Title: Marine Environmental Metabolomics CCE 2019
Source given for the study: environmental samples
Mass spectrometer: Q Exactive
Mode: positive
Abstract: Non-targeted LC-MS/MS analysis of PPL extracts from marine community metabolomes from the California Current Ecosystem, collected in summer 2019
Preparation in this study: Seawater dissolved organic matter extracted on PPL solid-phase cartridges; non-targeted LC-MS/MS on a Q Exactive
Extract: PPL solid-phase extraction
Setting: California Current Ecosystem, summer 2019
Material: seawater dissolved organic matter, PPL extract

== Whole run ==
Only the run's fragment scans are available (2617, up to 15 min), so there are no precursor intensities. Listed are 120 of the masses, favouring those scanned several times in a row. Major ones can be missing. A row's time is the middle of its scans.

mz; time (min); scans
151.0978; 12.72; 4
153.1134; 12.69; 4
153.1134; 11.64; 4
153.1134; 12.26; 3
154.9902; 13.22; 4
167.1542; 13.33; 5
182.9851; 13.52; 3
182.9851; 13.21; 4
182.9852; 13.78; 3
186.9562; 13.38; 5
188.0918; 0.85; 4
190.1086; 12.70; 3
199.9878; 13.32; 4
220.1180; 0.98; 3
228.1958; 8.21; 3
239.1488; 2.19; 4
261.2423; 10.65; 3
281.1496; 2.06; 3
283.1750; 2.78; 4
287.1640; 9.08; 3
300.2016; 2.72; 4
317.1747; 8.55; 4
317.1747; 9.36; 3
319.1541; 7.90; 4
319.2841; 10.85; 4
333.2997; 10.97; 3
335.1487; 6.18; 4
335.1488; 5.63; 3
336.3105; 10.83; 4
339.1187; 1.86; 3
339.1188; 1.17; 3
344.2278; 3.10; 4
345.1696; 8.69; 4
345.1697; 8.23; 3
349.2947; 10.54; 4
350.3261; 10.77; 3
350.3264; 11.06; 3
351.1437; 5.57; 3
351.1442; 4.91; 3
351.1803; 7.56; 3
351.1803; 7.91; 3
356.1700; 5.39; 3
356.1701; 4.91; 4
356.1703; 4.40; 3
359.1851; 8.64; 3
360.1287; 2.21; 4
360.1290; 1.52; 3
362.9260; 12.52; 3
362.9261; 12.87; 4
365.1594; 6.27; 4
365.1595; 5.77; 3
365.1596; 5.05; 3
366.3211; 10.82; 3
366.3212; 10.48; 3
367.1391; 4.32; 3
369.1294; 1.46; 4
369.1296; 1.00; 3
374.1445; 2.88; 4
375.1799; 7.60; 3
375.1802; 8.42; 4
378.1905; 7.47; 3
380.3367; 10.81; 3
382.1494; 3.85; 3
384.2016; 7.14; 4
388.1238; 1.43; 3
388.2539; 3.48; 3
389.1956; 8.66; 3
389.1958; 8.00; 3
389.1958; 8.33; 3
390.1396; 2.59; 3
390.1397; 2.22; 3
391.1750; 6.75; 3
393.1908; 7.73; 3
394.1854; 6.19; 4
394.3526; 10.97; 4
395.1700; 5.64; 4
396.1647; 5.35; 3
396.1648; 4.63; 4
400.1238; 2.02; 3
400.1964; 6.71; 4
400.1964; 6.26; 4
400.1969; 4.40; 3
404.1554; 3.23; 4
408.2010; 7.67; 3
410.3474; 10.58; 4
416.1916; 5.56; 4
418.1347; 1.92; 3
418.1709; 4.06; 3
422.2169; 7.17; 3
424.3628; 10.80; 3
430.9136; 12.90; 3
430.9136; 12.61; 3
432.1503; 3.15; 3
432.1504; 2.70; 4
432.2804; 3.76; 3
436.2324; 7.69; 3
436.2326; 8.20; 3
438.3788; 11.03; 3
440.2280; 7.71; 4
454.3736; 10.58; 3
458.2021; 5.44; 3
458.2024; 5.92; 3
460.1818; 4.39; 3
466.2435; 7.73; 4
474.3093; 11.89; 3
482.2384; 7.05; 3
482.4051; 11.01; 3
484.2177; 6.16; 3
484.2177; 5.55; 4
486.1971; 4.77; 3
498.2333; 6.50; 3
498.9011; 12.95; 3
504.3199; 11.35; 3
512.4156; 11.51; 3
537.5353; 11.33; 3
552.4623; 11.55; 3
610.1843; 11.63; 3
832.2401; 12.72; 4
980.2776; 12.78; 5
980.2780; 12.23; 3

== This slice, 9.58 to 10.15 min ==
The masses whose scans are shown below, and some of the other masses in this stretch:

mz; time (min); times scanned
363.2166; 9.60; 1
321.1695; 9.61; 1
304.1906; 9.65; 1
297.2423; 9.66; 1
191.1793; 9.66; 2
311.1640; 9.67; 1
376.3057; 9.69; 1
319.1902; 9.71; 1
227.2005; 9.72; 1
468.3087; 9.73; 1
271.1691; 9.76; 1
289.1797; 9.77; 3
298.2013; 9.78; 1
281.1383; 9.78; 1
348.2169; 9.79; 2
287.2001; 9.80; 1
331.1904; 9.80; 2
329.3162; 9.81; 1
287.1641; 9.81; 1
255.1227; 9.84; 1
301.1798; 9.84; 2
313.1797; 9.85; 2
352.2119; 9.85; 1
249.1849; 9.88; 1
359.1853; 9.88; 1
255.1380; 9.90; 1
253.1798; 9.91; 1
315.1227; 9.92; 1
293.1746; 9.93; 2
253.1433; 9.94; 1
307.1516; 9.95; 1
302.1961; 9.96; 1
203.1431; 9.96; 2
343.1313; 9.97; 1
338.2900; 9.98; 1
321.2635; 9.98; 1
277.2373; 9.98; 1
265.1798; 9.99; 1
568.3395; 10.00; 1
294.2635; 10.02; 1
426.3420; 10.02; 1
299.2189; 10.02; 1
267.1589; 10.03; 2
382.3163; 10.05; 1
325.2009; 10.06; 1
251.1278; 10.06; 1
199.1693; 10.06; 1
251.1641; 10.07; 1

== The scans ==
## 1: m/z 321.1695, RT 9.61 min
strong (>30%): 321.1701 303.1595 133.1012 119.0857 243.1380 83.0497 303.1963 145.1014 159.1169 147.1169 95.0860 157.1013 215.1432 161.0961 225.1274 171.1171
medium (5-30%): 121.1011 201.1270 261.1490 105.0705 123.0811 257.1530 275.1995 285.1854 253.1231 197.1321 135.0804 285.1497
Ion C18H25O5+, likely [M+H]+ of C18H24O5; structure open. Estimated probability 0.85.
Assigned peaks:
  m/z 83.0497 C5H7O+
  m/z 95.0860 C7H11+
  m/z 105.0705 C8H9+
  m/z 119.0857 C9H11+
  m/z 121.1011 C9H13+
  m/z 123.0811 C8H11O+
  m/z 133.1012 C10H13+
  m/z 135.0804 C9H11O+
  m/z 145.1014 C11H13+
  m/z 147.1169 C11H15+
  m/z 157.1013 C12H13+
  m/z 159.1169 C12H15+
  m/z 161.0961 C11H13O+
  m/z 171.1171 C13H15+
  m/z 215.1432 C15H19O+
  m/z 225.1274 C16H17O+
  m/z 243.1380 C16H19O2+
  m/z 253.1231 C17H17O2+
  m/z 261.1490 C16H21O3+
  m/z 285.1497 C18H21O3+
  m/z 303.1595 C18H23O4+
  m/z 321.1701 C18H25O5+ (precursor)

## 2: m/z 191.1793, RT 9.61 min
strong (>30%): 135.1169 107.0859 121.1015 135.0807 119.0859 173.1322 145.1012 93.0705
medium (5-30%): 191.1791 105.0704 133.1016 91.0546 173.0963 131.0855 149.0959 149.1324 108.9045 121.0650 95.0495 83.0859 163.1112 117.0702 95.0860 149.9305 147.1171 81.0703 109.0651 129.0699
Ion formula C14H23+; adduct and structure open. Estimated probability 1.00.
Assigned peaks:
  m/z 81.0703 C6H9+
  m/z 83.0859 C6H11+
  m/z 91.0546 C7H7+
  m/z 93.0705 C7H9+
  m/z 95.0860 C7H11+
  m/z 105.0704 C8H9+
  m/z 107.0859 C8H11+
  m/z 119.0859 C9H11+
  m/z 121.1015 C9H13+
  m/z 133.1016 C10H13+
  m/z 135.1169 C10H15+
  m/z 147.1171 C11H15+
  m/z 149.1324 C11H17+
  m/z 191.1791 C14H23+ (precursor)

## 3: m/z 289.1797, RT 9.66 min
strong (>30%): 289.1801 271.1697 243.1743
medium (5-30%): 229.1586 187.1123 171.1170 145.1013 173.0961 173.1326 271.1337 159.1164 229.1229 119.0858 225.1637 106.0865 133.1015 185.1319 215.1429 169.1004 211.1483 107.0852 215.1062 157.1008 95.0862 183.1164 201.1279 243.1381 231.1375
Ion formula C18H25O3+; adduct and structure open. Estimated probability 1.00.
Assigned peaks:
  m/z 95.0862 C7H11+
  m/z 107.0852 C8H11+
  m/z 119.0858 C9H11+
  m/z 133.1015 C10H13+
  m/z 145.1013 C11H13+
  m/z 157.1008 C12H13+
  m/z 159.1164 C12H15+
  m/z 171.1170 C13H15+
  m/z 173.0961 C12H13O+
  m/z 173.1326 C13H17+
  m/z 187.1123 C13H15O+
  m/z 201.1279 C14H17O+
  m/z 211.1483 C16H19+
  m/z 215.1429 C15H19O+
  m/z 225.1637 C17H21+
  m/z 229.1229 C15H17O2+
  m/z 229.1586 C16H21O+
  m/z 243.1381 C16H19O2+
  m/z 243.1743 C17H23O+
  m/z 271.1697 C18H23O2+
  m/z 289.1801 C18H25O3+ (precursor)

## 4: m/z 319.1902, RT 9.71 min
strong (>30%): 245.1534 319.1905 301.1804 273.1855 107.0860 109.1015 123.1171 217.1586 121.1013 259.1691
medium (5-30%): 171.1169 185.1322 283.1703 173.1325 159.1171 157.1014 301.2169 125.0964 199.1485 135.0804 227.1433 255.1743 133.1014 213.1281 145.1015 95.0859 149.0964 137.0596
Ion formula C19H27O4+; adduct and structure open. Estimated probability 1.00.
Assigned peaks:
  m/z 95.0859 C7H11+
  m/z 107.0860 C8H11+
  m/z 109.1015 C8H13+
  m/z 121.1013 C9H13+
  m/z 123.1171 C9H15+
  m/z 125.0964 C8H13O+
  m/z 133.1014 C10H13+
  m/z 135.0804 C9H11O+
  m/z 137.0596 C8H9O2+
  m/z 145.1015 C11H13+
  m/z 149.0964 C10H13O+
  m/z 157.1014 C12H13+
  m/z 159.1171 C12H15+
  m/z 171.1169 C13H15+
  m/z 173.1325 C13H17+
  m/z 185.1322 C14H17+
  m/z 199.1485 C15H19+
  m/z 213.1281 C15H17O+
  m/z 217.1586 C15H21O+
  m/z 227.1433 C16H19O+
  m/z 245.1534 C16H21O2+
  m/z 255.1743 C18H23O+
  m/z 273.1855 C18H25O2+
  m/z 283.1703 C19H23O2+
  m/z 301.1804 C19H25O3+
  m/z 319.1905 C19H27O4+ (precursor)

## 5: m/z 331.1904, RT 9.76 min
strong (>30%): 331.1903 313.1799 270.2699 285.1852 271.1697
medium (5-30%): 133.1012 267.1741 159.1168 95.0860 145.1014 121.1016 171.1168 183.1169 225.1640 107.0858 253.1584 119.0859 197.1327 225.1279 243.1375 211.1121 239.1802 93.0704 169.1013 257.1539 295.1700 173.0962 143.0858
Ion formula C20H27O4+; adduct and structure open. Estimated probability 1.00.
Assigned peaks:
  m/z 93.0704 C7H9+
  m/z 95.0860 C7H11+
  m/z 107.0858 C8H11+
  m/z 119.0859 C9H11+
  m/z 121.1016 C9H13+
  m/z 133.1012 C10H13+
  m/z 143.0858 C11H11+
  m/z 145.1014 C11H13+
  m/z 159.1168 C12H15+
  m/z 169.1013 C13H13+
  m/z 171.1168 C13H15+
  m/z 173.0962 C12H13O+
  m/z 183.1169 C14H15+
  m/z 197.1327 C15H17+
  m/z 211.1121 C15H15O+
  m/z 225.1279 C16H17O+
  m/z 225.1640 C17H21+
  m/z 239.1802 C18H23+
  m/z 257.1539 C17H21O2+
  m/z 271.1697 C18H23O2+
  m/z 285.1852 C19H25O2+
  m/z 295.1700 C20H23O2+
  m/z 313.1799 C20H25O3+
  m/z 331.1903 C20H27O4+ (precursor)

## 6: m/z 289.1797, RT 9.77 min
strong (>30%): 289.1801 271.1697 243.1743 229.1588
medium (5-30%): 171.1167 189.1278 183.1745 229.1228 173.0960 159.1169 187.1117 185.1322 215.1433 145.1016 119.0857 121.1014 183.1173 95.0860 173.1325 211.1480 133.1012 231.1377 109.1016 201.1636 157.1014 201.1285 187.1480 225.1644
Ion formula C18H25O3+; adduct and structure open. Estimated probability 1.00.
Assigned peaks:
  m/z 95.0860 C7H11+
  m/z 109.1016 C8H13+
  m/z 119.0857 C9H11+
  m/z 121.1014 C9H13+
  m/z 133.1012 C10H13+
  m/z 145.1016 C11H13+
  m/z 157.1014 C12H13+
  m/z 159.1169 C12H15+
  m/z 171.1167 C13H15+
  m/z 173.0960 C12H13O+
  m/z 173.1325 C13H17+
  m/z 183.1173 C14H15+
  m/z 185.1322 C14H17+
  m/z 187.1117 C13H15O+
  m/z 187.1480 C14H19+
  m/z 189.1278 C13H17O+
  m/z 201.1285 C14H17O+
  m/z 201.1636 C15H21+
  m/z 211.1480 C16H19+
  m/z 215.1433 C15H19O+
  m/z 225.1644 C17H21+
  m/z 229.1228 C15H17O2+
  m/z 229.1588 C16H21O+
  m/z 243.1743 C17H23O+
  m/z 271.1697 C18H23O2+
  m/z 289.1801 C18H25O3+ (precursor)

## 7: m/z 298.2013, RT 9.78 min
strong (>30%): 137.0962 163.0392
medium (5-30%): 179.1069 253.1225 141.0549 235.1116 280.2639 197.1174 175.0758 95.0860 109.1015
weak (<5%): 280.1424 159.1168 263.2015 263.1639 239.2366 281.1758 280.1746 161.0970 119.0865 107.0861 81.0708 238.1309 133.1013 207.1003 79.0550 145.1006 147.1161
Ion C16H28NO4+, likely [M+NH4]+ of C16H24O4; structure open. Estimated probability 0.92.
Assigned peaks:
  m/z 95.0860 C7H11+
  m/z 109.1015 C8H13+
  m/z 137.0962 C9H13O+
  m/z 141.0549 C7H9O3+
  m/z 159.1168 C12H15+
  m/z 163.0392 C9H7O3+
  m/z 179.1069 C11H15O2+
  m/z 197.1174 C11H17O3+

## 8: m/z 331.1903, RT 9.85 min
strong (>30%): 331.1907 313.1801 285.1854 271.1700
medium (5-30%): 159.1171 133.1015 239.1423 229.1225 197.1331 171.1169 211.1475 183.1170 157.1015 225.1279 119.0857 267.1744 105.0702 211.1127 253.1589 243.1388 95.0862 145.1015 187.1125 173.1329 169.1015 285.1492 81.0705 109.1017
Ion formula C20H27O4+; adduct and structure open. Estimated probability 1.00.
Assigned peaks:
  m/z 81.0705 C6H9+
  m/z 95.0862 C7H11+
  m/z 105.0702 C8H9+
  m/z 109.1017 C8H13+
  m/z 119.0857 C9H11+
  m/z 133.1015 C10H13+
  m/z 145.1015 C11H13+
  m/z 157.1015 C12H13+
  m/z 159.1171 C12H15+
  m/z 169.1015 C13H13+
  m/z 171.1169 C13H15+
  m/z 173.1329 C13H17+
  m/z 183.1170 C14H15+
  m/z 187.1125 C13H15O+
  m/z 197.1331 C15H17+
  m/z 211.1127 C15H15O+
  m/z 225.1279 C16H17O+
  m/z 229.1225 C15H17O2+
  m/z 243.1388 C16H19O2+
  m/z 253.1589 C18H21O+
  m/z 267.1744 C19H23O+
  m/z 271.1700 C18H23O2+
  m/z 285.1492 C18H21O3+
  m/z 285.1854 C19H25O2+
  m/z 313.1801 C20H25O3+
  m/z 331.1907 C20H27O4+ (precursor)

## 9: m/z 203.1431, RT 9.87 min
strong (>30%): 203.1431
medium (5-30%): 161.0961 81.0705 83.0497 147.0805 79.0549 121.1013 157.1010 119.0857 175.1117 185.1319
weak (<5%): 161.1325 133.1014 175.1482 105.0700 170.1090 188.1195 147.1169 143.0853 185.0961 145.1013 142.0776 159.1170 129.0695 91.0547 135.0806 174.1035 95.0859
Ion formula C14H19O+; adduct and structure open. Estimated probability 1.00.
Assigned peaks:
  m/z 79.0549 C6H7+
  m/z 81.0705 C6H9+
  m/z 83.0497 C5H7O+
  m/z 91.0547 C7H7+
  m/z 95.0859 C7H11+
  m/z 105.0700 C8H9+
  m/z 119.0857 C9H11+
  m/z 121.1013 C9H13+
  m/z 129.0695 C10H9+
  m/z 133.1014 C10H13+
  m/z 135.0806 C9H11O+
  m/z 142.0776 C11H10+•
  m/z 143.0853 C11H11+
  m/z 145.1013 C11H13+
  m/z 147.0805 C10H11O+
  m/z 147.1169 C11H15+
  m/z 157.1010 C12H13+
  m/z 159.1170 C12H15+
  m/z 161.0961 C11H13O+
  m/z 161.1325 C12H17+
  m/z 170.1090 C13H14+•
  m/z 175.1117 C12H15O+
  m/z 175.1482 C13H19+
  m/z 188.1195 C13H16O+•
  m/z 203.1431 C14H19O+ (precursor)

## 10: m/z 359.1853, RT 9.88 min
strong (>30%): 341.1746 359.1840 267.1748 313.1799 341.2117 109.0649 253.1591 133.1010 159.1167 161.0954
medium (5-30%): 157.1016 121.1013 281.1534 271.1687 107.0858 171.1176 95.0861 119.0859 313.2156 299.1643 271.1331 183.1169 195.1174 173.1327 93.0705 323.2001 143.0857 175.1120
Precursor loses CH2O2 to 313.1799, C2H4O2 to 299.1643. By mass alone: 173.1327 C13H17+, 171.1176 C13H15+, 157.1016 C12H13+, 143.0857 C11H11+, 121.1013 C9H13+, 119.0859 C9H11+, 109.0649 C7H9O+, 107.0858 C8H11+, 95.0861 C7H11+, 93.0705 C7H9+.

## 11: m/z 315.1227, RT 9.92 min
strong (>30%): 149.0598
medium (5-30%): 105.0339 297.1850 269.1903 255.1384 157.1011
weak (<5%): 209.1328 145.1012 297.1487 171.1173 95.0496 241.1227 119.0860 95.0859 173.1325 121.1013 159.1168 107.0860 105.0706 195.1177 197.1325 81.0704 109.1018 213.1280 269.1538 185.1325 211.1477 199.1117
Likely Diethylene glycol dibenzoate, O=C(OCCOCCOC(=O)c1ccccc1)c1ccccc1 or a close isomer (C18H18O5, [M+H]+). Estimated probability 0.77.
Assigned peaks:
  m/z 95.0496 C6H7O+
  m/z 95.0859 C7H11+
  m/z 105.0339 C7H5O+
  m/z 119.0860 C9H11+
  m/z 145.1012 C11H13+
  m/z 149.0598 C9H9O2+
  m/z 157.1011 C12H13+
  m/z 171.1173 C13H15+
  m/z 209.1328 C16H17+
  m/z 241.1227 C16H17O2+
Chance of each structure for C18H18O5 [M+H]+:
  Diethylene glycol dibenzoate, O=C(OCCOCCOC(=O)c1ccccc1)c1ccccc1: 0.30
  other: 0.70

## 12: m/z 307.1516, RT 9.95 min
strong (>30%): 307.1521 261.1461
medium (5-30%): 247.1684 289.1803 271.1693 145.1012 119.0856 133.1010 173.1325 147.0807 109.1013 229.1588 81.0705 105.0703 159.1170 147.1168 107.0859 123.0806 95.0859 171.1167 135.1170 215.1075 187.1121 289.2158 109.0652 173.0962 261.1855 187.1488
Ion C15H24NaO5+, likely [M+Na]+ of C15H24O5; structure open. Estimated probability 0.95.
Assigned peaks:
  m/z 81.0705 C6H9+
  m/z 95.0859 C7H11+
  m/z 105.0703 C8H9+
  m/z 107.0859 C8H11+
  m/z 109.0652 C7H9O+
  m/z 109.1013 C8H13+
  m/z 119.0856 C9H11+
  m/z 123.0806 C8H11O+
  m/z 133.1010 C10H13+
  m/z 135.1170 C10H15+
  m/z 145.1012 C11H13+
  m/z 147.0807 C10H11O+
  m/z 147.1168 C11H15+
  m/z 159.1170 C12H15+
  m/z 171.1167 C13H15+
  m/z 173.0962 C12H13O+
  m/z 173.1325 C13H17+
  m/z 187.1121 C13H15O+
  m/z 187.1488 C14H19+
  m/z 215.1075 C14H15O2+
  m/z 261.1461 C14H22NaO3+
  m/z 307.1521 C15H24NaO5+ (precursor)
Chance of each structure for C15H24O5 [M+Na]+:
  CC1CCC2C(C)C(O)OC3OCC4(C)CC1C32OO4: 0.09
  Dihydroartemisinin, CC1CCC2C(C)C(O)OC3OC4(C)CCC1C32OO4: 0.06
  other: 0.85

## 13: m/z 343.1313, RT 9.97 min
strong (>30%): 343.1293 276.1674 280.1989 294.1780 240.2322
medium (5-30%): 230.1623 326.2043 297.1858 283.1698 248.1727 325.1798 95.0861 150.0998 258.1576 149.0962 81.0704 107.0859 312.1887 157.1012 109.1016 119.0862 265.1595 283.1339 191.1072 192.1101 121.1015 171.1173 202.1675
By mass alone: 171.1173 C13H15+, 157.1012 C12H13+, 149.0962 C10H13O+, 121.1015 C9H13+, 119.0862 C9H11+, 109.1016 C8H13+, 107.0859 C8H11+, 95.0861 C7H11+, 81.0704 C6H9+.

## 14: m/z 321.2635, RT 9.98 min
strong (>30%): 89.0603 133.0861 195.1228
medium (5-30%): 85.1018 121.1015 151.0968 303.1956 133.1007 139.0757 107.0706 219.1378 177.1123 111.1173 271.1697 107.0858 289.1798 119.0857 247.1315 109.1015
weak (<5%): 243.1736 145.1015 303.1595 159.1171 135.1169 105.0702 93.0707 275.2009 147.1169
Ion C17H37O5+, likely [M+H]+ of C17H36O5; structure open. Estimated probability 0.96. Likely class: Organooxygen compounds.
Assigned peaks:
  m/z 85.1018 C6H13+
  m/z 93.0707 C7H9+
  m/z 105.0702 C8H9+
  m/z 107.0706 C4H11O3+
  m/z 107.0858 C8H11+
  m/z 109.1015 C8H13+
  m/z 111.1173 C8H15+
  m/z 119.0857 C9H11+
  m/z 121.1015 C9H13+
  m/z 133.1007 C10H13+
  m/z 135.1169 C10H15+
  m/z 139.0757 C8H11O2+
  m/z 145.1015 C11H13+
  m/z 147.1169 C11H15+
  m/z 151.0968 C6H15O4+
  m/z 159.1171 C12H15+
  m/z 195.1228 C8H19O5+
Chance of each structure for C17H36O5 [M+H]+:
  2-[2-[2-(2-nonoxyethoxy)ethoxy]ethoxy]ethanol, CCCCCCCCCOCCOCCOCCOCCO: 0.19
  other: 0.81

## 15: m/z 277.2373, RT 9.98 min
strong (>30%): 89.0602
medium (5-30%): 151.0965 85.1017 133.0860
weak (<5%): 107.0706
Likely 2-[2-(2-nonoxyethoxy)ethoxy]ethanol, CCCCCCCCCOCCOCCOCCO (C15H32O4, [M+H]+). Estimated probability 0.74. Likely class: Organooxygen compounds.
Assigned peaks:
  m/z 85.1017 C6H13+ (*CCCCCC)
  m/z 107.0706 C4H11O3+ (*OCCOCCO)
  m/z 151.0965 C6H15O4+ (*OCCOCCOCCO)
Chance of each structure for C15H32O4 [M+H]+:
  2-[2-(2-nonoxyethoxy)ethoxy]ethanol, CCCCCCCCCOCCOCCOCCO: 0.74
  2-[2-[2-(2-methyloctoxy)ethoxy]ethoxy]ethanol, CCCCCCC(C)COCCOCCOCCO: 0.03
  other: 0.23

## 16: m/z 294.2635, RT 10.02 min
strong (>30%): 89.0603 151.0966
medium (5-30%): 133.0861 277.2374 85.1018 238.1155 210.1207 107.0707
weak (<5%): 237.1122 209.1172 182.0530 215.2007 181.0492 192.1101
Appears at about the same time as scan 15, and the two masses fit one molecule, C15H32O4, as [M+H]+ there and [M+NH4]+ here. [M+NH4]+ of C15H32O4; best candidate, uncertain: 2-[2-(2-nonoxyethoxy)ethoxy]ethanol, CCCCCCCCCOCCOCCOCCO. Estimated probability 0.57. Likely class: Organooxygen compounds.
Assigned peaks:
  m/z 85.1018 C6H13+
  m/z 107.0707 C4H11O3+
  m/z 151.0966 C6H15O4+
  m/z 277.2374 C15H33O4+
Chance of each structure for C15H32O4 [M+NH4]+:
  2-[2-(2-nonoxyethoxy)ethoxy]ethanol, CCCCCCCCCOCCOCCOCCO: 0.57
  2-[2-[2-(7-methyloctoxy)ethoxy]ethoxy]ethanol, CC(C)CCCCCCOCCOCCOCCO: 0.03
  other: 0.40

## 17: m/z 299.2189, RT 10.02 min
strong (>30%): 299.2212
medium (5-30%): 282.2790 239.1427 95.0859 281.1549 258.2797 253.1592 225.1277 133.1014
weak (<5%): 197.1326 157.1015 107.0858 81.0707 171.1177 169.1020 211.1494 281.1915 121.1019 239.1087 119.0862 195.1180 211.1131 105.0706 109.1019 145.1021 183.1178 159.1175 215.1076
Appears at about the same time as scan 15, and the two masses fit one molecule, C15H32O4, as [M+H]+ there and [M+Na]+ here. That would make the ion C15H32NaO4+.

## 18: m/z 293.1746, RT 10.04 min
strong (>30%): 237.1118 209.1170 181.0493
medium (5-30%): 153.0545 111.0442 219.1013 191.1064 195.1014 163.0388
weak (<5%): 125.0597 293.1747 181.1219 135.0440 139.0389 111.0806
Ion C17H25O4+, likely [M+H]+ of C17H24O4; structure open. Estimated probability 0.84.
Assigned peaks:
  m/z 111.0442 C6H7O2+
  m/z 153.0545 C8H9O3+
  m/z 163.0388 C9H7O3+
  m/z 181.0493 C9H9O4+
  m/z 191.1064 C12H15O2+
  m/z 195.1014 C11H15O3+
  m/z 209.1170 C12H17O3+
  m/z 219.1013 C13H15O3+
  m/z 293.1747 C17H25O4+ (precursor)

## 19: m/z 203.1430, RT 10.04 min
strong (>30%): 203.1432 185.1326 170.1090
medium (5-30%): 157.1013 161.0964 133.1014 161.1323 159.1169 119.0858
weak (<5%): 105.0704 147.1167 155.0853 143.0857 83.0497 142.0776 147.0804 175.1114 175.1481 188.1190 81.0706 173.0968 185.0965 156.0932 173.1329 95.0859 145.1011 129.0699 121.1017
Ion C14H19O+, likely [M+H]+ of C14H18O; structure open. Estimated probability 0.70.
Assigned peaks:
  m/z 83.0497 C5H7O+
  m/z 105.0704 C8H9+
  m/z 119.0858 C9H11+
  m/z 133.1014 C10H13+
  m/z 143.0857 C11H11+
  m/z 147.0804 C10H11O+
  m/z 147.1167 C11H15+
  m/z 155.0853 C12H11+
  m/z 157.1013 C12H13+
  m/z 159.1169 C12H15+
  m/z 161.0964 C11H13O+
  m/z 161.1323 C12H17+
  m/z 170.1090 C13H14+•
  m/z 175.1114 C12H15O+
  m/z 185.1326 C14H17+
  m/z 203.1432 C14H19O+ (precursor)

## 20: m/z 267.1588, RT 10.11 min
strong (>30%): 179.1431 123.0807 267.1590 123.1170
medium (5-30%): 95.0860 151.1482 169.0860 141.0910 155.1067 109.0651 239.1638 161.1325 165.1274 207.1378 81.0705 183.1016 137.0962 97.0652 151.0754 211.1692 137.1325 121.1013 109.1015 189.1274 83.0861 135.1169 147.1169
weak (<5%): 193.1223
Ion formula C15H23O4+; adduct and structure open. Estimated probability 1.00.
Assigned peaks:
  m/z 81.0705 C6H9+
  m/z 83.0861 C6H11+
  m/z 95.0860 C7H11+
  m/z 97.0652 C6H9O+
  m/z 109.0651 C7H9O+
  m/z 109.1015 C8H13+
  m/z 121.1013 C9H13+
  m/z 123.0807 C8H11O+
  m/z 123.1170 C9H15+
  m/z 135.1169 C10H15+
  m/z 137.0962 C9H13O+
  m/z 137.1325 C10H17+
  m/z 141.0910 C8H13O2+
  m/z 147.1169 C11H15+
  m/z 151.0754 C9H11O2+
  m/z 151.1482 C11H19+
  m/z 155.1067 C9H15O2+
  m/z 161.1325 C12H17+
  m/z 165.1274 C11H17O+
  m/z 169.0860 C9H13O3+
  m/z 179.1431 C12H19O+
  m/z 183.1016 C10H15O3+
  m/z 189.1274 C13H17O+
  m/z 193.1223 C12H17O2+
  m/z 207.1378 C13H19O2+
  m/z 211.1692 C13H23O2+
  m/z 267.1590 C15H23O4+ (precursor)

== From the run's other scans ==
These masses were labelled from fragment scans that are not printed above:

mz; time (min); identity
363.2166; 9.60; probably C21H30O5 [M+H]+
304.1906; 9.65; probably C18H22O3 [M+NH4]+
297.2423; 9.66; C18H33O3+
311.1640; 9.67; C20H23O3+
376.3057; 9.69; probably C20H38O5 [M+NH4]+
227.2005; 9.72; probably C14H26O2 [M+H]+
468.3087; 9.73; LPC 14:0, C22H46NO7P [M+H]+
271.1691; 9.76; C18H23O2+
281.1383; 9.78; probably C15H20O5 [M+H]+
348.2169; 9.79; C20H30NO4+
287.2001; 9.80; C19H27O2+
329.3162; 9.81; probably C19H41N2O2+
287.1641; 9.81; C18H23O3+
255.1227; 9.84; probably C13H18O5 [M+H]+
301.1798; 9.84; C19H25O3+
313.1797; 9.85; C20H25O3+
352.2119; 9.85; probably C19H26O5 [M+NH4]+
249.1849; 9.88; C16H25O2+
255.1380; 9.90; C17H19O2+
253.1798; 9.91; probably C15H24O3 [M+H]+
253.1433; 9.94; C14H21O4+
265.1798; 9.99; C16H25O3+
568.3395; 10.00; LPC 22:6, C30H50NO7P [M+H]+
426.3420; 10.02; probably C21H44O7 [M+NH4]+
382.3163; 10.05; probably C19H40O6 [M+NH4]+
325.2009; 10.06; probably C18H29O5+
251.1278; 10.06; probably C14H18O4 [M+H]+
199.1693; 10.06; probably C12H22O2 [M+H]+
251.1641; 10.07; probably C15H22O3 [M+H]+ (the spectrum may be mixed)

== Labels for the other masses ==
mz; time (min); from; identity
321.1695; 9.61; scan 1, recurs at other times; probably C18H24O5 [M+H]+ (perhaps background, or a peak's tail)
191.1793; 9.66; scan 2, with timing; probably [M+H-2H2O]+ of the molecule that gives 227.2005 (C14H26O2)
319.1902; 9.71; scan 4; C19H27O4+
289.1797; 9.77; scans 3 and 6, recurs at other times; C18H25O3+ (perhaps background, or a peak's tail)
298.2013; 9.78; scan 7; probably C16H24O4 [M+NH4]+
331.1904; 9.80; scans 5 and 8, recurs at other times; C20H27O4+ (perhaps background, or a peak's tail)
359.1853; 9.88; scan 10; unassigned
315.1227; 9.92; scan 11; likely Diethylene glycol dibenzoate or an isomer, C18H18O5 [M+H]+, usually a lab contaminant
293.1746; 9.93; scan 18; probably C17H24O4 [M+H]+
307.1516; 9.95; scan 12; probably C15H24O5 [M+Na]+
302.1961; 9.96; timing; probably [M+NH4]+ of the molecule that gives 307.1516 (C15H24O5)
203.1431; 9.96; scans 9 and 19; probably C14H18O [M+H]+
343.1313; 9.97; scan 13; unassigned
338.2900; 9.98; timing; probably [M+NH4]+ of the molecule that gives 321.2635 (C17H36O5)
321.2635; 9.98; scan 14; probably C17H36O5 [M+H]+
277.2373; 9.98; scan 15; likely 2-[2-(2-nonoxyethoxy)ethoxy]ethanol, C15H32O4 [M+H]+, usually a lab contaminant
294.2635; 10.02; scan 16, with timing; probably [M+NH4]+ of the molecule that gives 277.2373 (likely 2-[2-(2-nonoxyethoxy)ethoxy]ethanol), usually a lab contaminant
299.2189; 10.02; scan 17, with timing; probably [M+Na]+ of the molecule that gives 277.2373 (likely 2-[2-(2-nonoxyethoxy)ethoxy]ethanol), usually a lab contaminant
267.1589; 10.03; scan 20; C15H23O4+

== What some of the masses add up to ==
- At 9.72 min, 2 masses probably come from one molecule, C14H26O2: 227.2005 [M+H]+ and 191.1793 [M+H-2H2O]+.
- At 9.95 min, 2 masses probably come from one molecule, C15H24O5: 307.1516 [M+Na]+ and 302.1961 [M+NH4]+.
- At 9.98 min, 2 masses probably come from one molecule, C17H36O5: 321.2635 [M+H]+ and 338.2900 [M+NH4]+.
- At 9.98 min, 3 masses probably come from one molecule, likely 2-[2-(2-nonoxyethoxy)ethoxy]ethanol (C15H32O4), usually a lab contaminant: 277.2373 [M+H]+, 299.2189 [M+Na]+ and 294.2635 [M+NH4]+.